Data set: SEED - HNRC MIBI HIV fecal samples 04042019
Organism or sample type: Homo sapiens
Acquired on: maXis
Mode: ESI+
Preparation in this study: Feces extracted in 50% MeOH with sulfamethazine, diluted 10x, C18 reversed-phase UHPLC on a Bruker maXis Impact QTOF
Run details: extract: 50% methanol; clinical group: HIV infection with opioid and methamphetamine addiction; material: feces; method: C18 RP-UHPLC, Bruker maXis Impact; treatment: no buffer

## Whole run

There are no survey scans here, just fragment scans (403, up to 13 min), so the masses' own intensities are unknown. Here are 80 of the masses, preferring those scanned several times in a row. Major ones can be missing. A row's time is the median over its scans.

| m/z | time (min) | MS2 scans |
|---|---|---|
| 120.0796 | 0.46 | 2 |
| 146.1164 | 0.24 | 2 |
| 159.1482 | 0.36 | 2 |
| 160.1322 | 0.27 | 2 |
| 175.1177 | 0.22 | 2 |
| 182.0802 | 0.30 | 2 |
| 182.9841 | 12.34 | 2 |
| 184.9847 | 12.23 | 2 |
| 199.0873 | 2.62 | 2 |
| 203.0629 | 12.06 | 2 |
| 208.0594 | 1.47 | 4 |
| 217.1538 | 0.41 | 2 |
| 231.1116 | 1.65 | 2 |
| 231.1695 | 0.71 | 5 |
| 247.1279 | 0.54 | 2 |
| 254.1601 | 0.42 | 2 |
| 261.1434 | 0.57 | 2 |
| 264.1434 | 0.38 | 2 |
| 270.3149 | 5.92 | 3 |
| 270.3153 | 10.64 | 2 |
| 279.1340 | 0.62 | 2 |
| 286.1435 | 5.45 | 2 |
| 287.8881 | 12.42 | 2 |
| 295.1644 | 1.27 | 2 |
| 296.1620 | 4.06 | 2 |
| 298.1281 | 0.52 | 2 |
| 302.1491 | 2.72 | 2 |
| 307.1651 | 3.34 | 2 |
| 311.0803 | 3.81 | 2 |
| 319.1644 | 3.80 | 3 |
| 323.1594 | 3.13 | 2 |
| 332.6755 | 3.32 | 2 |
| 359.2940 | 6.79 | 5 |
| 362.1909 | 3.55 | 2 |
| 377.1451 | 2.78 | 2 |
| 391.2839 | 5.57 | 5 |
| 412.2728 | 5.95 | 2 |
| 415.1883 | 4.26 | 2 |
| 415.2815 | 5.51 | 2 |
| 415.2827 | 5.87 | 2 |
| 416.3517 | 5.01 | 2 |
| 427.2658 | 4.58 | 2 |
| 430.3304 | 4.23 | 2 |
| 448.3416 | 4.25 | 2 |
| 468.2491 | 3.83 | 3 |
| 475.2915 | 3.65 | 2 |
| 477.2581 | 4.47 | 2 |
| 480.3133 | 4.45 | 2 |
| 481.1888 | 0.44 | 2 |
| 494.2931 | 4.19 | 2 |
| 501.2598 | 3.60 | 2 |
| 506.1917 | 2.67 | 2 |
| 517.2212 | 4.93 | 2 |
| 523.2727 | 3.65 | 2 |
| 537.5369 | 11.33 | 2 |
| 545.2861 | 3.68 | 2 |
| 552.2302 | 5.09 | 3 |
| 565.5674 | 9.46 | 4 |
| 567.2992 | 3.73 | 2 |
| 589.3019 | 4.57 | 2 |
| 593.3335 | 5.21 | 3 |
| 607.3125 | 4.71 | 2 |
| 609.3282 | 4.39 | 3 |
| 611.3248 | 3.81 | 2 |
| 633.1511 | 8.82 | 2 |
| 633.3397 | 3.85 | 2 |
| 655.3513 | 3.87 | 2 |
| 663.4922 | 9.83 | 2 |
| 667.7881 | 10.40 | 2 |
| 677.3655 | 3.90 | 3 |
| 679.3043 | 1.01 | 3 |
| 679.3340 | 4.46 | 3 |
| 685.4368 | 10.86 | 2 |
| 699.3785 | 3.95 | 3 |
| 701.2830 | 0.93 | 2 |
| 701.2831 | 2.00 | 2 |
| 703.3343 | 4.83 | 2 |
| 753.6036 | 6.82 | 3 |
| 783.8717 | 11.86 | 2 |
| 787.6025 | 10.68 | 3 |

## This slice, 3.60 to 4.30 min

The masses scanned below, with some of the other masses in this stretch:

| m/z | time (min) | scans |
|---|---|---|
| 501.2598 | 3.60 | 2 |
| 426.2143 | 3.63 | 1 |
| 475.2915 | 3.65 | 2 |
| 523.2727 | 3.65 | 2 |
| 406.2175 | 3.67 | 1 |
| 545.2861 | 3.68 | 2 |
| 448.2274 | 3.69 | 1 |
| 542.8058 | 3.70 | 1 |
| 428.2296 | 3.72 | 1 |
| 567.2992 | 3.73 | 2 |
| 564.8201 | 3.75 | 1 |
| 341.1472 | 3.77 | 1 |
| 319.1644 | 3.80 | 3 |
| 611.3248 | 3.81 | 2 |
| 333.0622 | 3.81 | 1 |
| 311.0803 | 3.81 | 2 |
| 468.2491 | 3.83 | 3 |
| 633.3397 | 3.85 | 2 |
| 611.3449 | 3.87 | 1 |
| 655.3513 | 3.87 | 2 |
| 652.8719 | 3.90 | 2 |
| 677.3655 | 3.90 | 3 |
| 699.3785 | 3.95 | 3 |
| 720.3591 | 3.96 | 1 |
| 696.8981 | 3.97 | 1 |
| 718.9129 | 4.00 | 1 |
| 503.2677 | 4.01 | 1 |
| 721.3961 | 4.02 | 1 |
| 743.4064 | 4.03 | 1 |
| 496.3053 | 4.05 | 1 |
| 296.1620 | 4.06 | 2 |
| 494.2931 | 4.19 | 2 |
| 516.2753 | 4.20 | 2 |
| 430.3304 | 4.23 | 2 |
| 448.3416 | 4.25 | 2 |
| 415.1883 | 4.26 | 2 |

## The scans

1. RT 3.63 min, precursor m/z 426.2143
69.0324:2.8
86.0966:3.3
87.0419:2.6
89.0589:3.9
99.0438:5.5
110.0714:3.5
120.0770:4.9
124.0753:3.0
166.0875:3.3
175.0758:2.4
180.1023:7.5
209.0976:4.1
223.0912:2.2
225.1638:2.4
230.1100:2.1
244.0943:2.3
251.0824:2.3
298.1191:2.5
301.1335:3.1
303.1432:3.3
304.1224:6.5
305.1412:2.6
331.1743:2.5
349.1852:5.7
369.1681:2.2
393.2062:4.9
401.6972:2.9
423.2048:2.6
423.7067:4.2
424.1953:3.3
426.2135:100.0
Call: Best ion formula, uncertain: C22H28N5O4+. A better scan would help confirm this.

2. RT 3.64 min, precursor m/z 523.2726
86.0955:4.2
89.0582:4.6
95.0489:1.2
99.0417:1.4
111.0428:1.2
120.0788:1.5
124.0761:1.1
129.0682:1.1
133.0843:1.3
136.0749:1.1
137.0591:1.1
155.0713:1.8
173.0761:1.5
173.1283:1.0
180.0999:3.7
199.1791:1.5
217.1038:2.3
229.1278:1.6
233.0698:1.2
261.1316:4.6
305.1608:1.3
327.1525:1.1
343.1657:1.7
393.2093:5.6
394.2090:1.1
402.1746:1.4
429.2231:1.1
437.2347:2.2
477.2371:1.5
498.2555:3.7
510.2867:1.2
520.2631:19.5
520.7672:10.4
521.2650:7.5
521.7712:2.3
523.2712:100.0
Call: Fragments with one fitting formula: 129.0682 C10H9+, 95.0489 C6H7O+, 89.0582 C4H9O2+, 86.0955 C5H12N+.

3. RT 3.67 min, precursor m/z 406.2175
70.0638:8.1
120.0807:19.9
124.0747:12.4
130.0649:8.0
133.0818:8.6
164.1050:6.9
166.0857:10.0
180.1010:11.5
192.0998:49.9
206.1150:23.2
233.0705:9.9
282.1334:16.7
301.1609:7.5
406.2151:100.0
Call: Fragments with one fitting formula: 130.0649 C9H8N+, 120.0807 C8H10N+, 70.0638 C4H8N+.

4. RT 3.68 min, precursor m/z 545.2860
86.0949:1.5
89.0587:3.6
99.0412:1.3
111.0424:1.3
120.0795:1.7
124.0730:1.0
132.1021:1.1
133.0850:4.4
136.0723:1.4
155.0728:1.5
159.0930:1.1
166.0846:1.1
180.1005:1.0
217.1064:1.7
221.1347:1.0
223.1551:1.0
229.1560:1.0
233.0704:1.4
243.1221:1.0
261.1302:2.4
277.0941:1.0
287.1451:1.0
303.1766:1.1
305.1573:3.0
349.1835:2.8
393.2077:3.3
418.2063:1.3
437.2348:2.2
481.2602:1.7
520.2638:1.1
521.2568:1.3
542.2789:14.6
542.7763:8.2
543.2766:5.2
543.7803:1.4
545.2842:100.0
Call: Fragments with one fitting formula: 120.0795 C8H10N+, 89.0587 C4H9O2+, 86.0949 C5H12N+.

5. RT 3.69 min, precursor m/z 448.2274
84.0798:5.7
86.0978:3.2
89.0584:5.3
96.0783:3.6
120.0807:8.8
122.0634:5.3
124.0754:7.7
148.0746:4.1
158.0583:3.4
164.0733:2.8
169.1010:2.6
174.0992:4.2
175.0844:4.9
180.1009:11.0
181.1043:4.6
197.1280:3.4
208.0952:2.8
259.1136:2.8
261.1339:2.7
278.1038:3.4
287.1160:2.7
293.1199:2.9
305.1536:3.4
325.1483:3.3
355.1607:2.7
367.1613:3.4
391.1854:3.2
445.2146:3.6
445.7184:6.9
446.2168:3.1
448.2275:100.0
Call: Fragments with one fitting formula: 124.0754 C7H10NO+, 120.0807 C8H10N+, 89.0584 C4H9O2+, 84.0798 C5H10N+.

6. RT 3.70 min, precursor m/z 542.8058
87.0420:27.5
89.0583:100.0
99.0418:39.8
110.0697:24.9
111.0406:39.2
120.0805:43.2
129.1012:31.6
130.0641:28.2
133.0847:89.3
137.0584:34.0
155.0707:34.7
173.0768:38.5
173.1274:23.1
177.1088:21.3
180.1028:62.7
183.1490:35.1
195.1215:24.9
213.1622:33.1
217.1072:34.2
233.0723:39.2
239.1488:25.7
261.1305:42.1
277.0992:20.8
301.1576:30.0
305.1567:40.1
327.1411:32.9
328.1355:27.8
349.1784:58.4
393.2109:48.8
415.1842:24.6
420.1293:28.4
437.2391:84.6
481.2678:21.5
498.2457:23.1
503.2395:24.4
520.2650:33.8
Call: Fragments with one fitting formula: 130.0641 C9H8N+, 120.0805 C8H10N+, 110.0697 C5H8N3+, 89.0583 C4H9O2+.

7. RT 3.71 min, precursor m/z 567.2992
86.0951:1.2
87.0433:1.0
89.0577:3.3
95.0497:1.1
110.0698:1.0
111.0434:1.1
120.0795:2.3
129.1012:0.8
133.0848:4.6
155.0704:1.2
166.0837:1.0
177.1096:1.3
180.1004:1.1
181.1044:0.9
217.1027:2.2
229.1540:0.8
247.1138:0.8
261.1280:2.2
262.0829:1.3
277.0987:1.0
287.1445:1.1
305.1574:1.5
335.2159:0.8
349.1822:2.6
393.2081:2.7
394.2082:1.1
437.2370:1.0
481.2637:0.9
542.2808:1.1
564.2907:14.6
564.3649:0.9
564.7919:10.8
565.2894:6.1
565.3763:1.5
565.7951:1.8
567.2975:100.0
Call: Fragments with one fitting formula: 120.0795 C8H10N+, 110.0698 C5H8N3+, 87.0433 C4H7O2+, 86.0951 C5H12N+.

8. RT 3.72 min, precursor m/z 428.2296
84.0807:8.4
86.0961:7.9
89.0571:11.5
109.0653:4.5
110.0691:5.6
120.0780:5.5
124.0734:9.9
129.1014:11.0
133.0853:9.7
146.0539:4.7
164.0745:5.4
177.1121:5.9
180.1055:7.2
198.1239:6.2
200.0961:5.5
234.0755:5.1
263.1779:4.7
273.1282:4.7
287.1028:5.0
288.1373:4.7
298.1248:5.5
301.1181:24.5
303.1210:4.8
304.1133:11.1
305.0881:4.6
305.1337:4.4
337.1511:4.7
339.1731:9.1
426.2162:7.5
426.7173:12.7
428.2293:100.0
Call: Fragments with one fitting formula: 133.0853 C6H13O3+, 86.0961 C5H12N+, 84.0807 C5H10N+.

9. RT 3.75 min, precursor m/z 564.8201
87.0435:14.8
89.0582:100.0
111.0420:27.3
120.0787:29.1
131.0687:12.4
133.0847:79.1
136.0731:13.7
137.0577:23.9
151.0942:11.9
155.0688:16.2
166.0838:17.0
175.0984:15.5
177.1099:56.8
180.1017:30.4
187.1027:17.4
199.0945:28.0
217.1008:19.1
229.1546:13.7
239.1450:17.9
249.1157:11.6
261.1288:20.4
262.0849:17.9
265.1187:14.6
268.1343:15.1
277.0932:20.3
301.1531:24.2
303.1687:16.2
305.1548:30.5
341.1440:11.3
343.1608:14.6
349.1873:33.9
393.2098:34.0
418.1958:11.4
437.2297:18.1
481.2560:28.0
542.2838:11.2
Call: Fragments with one fitting formula: 89.0582 C4H9O2+, 87.0435 C4H7O2+.

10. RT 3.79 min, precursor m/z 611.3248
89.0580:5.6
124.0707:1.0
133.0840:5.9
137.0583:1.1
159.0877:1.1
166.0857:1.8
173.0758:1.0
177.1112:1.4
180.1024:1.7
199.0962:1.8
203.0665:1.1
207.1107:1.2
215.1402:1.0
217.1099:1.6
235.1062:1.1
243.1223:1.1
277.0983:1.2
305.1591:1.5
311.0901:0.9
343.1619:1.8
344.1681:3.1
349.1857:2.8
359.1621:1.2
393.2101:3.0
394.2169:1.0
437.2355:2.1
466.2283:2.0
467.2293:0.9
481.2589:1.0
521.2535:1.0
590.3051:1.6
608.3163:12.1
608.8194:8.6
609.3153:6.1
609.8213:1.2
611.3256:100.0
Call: Fragments with one fitting formula: 89.0580 C4H9O2+.

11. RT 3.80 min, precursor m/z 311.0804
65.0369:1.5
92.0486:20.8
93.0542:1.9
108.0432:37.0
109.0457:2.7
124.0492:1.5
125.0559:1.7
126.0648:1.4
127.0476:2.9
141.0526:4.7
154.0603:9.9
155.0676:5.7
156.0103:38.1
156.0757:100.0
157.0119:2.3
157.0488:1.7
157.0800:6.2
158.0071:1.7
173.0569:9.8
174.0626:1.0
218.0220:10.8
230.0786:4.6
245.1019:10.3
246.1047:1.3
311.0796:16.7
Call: [M+H]+ of C12H14N4O4S, probably Sulfadimethoxine, COc1cc(NS(=O)(=O)c2ccc(N)cc2)nc(OC)n1.
Possible structures for C12H14N4O4S [M+H]+ (probability): Sulfadimethoxine, COc1cc(NS(=O)(=O)c2ccc(N)cc2)nc(OC)n1: 0.79; sulphamoprine, COc1cc(OC)nc(NS(=O)(=O)c2ccc(N)cc2)n1: 0.09; Sulfadoxine, COc1ncnc(NS(=O)(=O)c2ccc(N)cc2)c1OC: 0.05; not listed: 0.07
Peak assignments: m/z 311.0796 C12H15N4O4S+ precursor; m/z 245.1019 C12H13N4O2+ (loss of H2O2S); m/z 218.0220 C6H8N3O4S+ (*S(=O)(=O)Nc1cc(OC)nc(OC)n1); m/z 156.0757 C6H10N3O2+ (*Nc1cc(OC)nc(OC)n1); m/z 156.0103 C6H6NO2S+ (*S(=O)(=O)c1ccc(N)cc1); m/z 154.0603 C6H8N3O2+ (*Nc1cc(OC)nc(OC)n1); m/z 141.0526 C7H9O3+; m/z 108.0432 C6H6NO+; m/z 92.0486 C6H6N+ (*c1ccc(N)cc1)

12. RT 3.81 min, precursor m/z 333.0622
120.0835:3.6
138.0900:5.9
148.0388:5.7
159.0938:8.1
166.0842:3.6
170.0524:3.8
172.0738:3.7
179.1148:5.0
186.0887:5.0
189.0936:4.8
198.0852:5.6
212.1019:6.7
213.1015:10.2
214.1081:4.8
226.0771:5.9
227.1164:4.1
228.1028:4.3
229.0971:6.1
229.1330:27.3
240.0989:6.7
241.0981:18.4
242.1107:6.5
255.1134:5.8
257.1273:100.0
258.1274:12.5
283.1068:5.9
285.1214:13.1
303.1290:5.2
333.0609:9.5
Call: Comes out with scan 11, and together they fit one molecule, C12H14N4O4S, as [M+H]+ there and [M+Na]+ here. The ion is then C12H14N4NaO4S+.

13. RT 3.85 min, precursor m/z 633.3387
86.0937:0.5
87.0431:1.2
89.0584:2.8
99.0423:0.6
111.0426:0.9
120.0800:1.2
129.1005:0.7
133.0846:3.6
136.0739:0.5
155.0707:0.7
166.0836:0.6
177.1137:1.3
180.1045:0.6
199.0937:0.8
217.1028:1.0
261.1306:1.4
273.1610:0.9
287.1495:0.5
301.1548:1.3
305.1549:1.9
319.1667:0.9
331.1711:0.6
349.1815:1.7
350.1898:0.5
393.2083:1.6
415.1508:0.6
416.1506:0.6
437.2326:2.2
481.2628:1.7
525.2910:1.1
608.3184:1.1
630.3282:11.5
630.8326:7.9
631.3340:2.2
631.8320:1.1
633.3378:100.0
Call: Fragments with one fitting formula: 120.0800 C8H10N+, 89.0584 C4H9O2+, 87.0431 C4H7O2+.

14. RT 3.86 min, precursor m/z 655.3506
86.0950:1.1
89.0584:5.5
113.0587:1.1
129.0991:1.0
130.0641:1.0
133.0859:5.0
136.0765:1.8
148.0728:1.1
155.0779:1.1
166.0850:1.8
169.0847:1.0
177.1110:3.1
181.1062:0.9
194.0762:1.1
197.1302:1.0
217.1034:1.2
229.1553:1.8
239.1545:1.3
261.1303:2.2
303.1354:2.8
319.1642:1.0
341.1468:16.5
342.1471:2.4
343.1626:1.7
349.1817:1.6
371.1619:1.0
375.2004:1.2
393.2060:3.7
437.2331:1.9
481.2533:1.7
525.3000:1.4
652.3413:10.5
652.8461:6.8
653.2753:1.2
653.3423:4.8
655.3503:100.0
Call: Best ion formula, uncertain: C30H55O15+. A better scan would help confirm this.

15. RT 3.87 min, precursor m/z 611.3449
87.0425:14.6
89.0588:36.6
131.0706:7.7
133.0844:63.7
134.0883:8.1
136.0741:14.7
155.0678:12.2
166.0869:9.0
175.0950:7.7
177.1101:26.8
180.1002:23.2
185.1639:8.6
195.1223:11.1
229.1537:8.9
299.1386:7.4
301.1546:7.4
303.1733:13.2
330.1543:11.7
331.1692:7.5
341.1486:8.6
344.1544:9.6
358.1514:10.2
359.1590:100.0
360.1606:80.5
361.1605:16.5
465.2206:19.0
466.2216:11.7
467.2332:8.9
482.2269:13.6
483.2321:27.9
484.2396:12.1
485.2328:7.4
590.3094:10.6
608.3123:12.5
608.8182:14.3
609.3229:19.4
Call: Likely formula C33H46N4O7 ([M+H]+, ion C33H47N4O7+). A better scan would help confirm this.
Peak assignments: m/z 485.2328 C25H33N4O6+; m/z 484.2396 C26H34N3O6+; m/z 483.2321 C28H35O7+; m/z 465.2206 C28H33O6+; m/z 360.1606 C14H24N4O7+•; m/z 341.1486 C19H21N2O4+; m/z 303.1733 C22H23O+; m/z 229.1537 C11H21N2O3+; m/z 185.1639 C10H21N2O+; m/z 180.1002 C10H14NO2+; m/z 175.0950 C8H15O4+; m/z 155.0678 C6H9N3O2+•; m/z 136.0741 C8H10NO+; m/z 87.0425 C4H7O2+

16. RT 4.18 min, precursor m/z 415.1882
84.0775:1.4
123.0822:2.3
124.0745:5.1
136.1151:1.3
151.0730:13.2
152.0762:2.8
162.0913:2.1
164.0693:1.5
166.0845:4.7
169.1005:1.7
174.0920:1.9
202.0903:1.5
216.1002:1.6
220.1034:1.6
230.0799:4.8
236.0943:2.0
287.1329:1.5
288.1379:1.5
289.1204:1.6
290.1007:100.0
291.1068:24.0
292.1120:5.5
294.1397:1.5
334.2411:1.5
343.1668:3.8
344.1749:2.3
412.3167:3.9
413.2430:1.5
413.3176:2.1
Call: Best ion formula, uncertain: C22H27N2O6+.
Peak assignments: m/z 290.1007 C15H16NO5+; m/z 230.0799 C13H12NO3+; m/z 166.0845 C9H12NO2+; m/z 124.0745 C7H10NO+

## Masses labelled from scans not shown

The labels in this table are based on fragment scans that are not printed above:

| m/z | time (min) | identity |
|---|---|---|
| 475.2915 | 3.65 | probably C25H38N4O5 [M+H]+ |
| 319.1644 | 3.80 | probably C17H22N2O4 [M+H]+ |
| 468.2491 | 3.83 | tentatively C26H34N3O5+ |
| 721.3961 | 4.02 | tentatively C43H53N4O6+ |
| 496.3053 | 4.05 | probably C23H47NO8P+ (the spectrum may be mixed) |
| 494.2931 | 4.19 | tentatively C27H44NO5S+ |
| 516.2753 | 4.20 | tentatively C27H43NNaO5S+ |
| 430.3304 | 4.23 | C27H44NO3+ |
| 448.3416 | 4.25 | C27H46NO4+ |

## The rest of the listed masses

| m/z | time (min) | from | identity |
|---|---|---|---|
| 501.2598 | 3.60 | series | probably a PEG-type polymer or detergent, one of a series with steps of C2H4O |
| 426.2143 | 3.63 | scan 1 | tentatively C22H28N5O4+ |
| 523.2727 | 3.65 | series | probably a PEG-type polymer or detergent, one of a series with steps of C2H4O |
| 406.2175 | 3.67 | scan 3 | unknown |
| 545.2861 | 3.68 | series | probably a PEG-type polymer or detergent, one of a series with steps of C2H4O |
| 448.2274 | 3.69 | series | probably a PEG-type polymer or detergent, one of a series with steps of C2H4O |
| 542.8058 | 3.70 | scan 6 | unknown |
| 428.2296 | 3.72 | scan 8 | unknown |
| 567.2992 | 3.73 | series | probably a PEG-type polymer or detergent, one of a series with steps of C2H4O |
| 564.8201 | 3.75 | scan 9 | unknown |
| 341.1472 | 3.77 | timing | probably [M+Na]+ of the molecule that gives 319.1644 (C17H22N2O4) |
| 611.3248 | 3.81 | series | probably a PEG-type polymer or detergent, one of a series with steps of C2H4O |
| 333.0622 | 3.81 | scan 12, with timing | probably [M+Na]+ of the molecule that gives 311.0803 (likely Sulfadimethoxine), often an added standard |
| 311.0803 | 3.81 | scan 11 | likely Sulfadimethoxine, C12H14N4O4S [M+H]+, often an added standard |
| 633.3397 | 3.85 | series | probably a PEG-type polymer or detergent, one of a series with steps of C2H4O |
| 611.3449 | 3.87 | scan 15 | probably C33H46N4O7 [M+H]+ |
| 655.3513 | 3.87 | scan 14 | tentatively C30H55O15+, in a PEG-type series, so probably a contaminant |
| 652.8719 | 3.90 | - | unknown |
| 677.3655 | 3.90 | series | probably a PEG-type polymer or detergent, one of a series with steps of C2H4O |
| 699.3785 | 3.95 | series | probably a PEG-type polymer or detergent, one of a series with steps of C2H4O |
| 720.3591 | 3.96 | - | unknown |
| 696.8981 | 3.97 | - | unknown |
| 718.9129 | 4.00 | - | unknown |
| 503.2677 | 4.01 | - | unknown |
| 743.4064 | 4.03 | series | probably a PEG-type polymer or detergent, one of a series with steps of C2H4O |
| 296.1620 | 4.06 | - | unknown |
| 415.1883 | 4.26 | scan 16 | tentatively C22H27N2O6+ |

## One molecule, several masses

- At 3.80 min, 2 masses probably come from one molecule, C17H22N2O4: 319.1644 [M+H]+ and 341.1472 [M+Na]+.
- At 3.81 min, 2 masses probably come from one molecule, likely Sulfadimethoxine (C12H14N4O4S), often an added standard: 311.0803 [M+H]+ and 333.0622 [M+Na]+.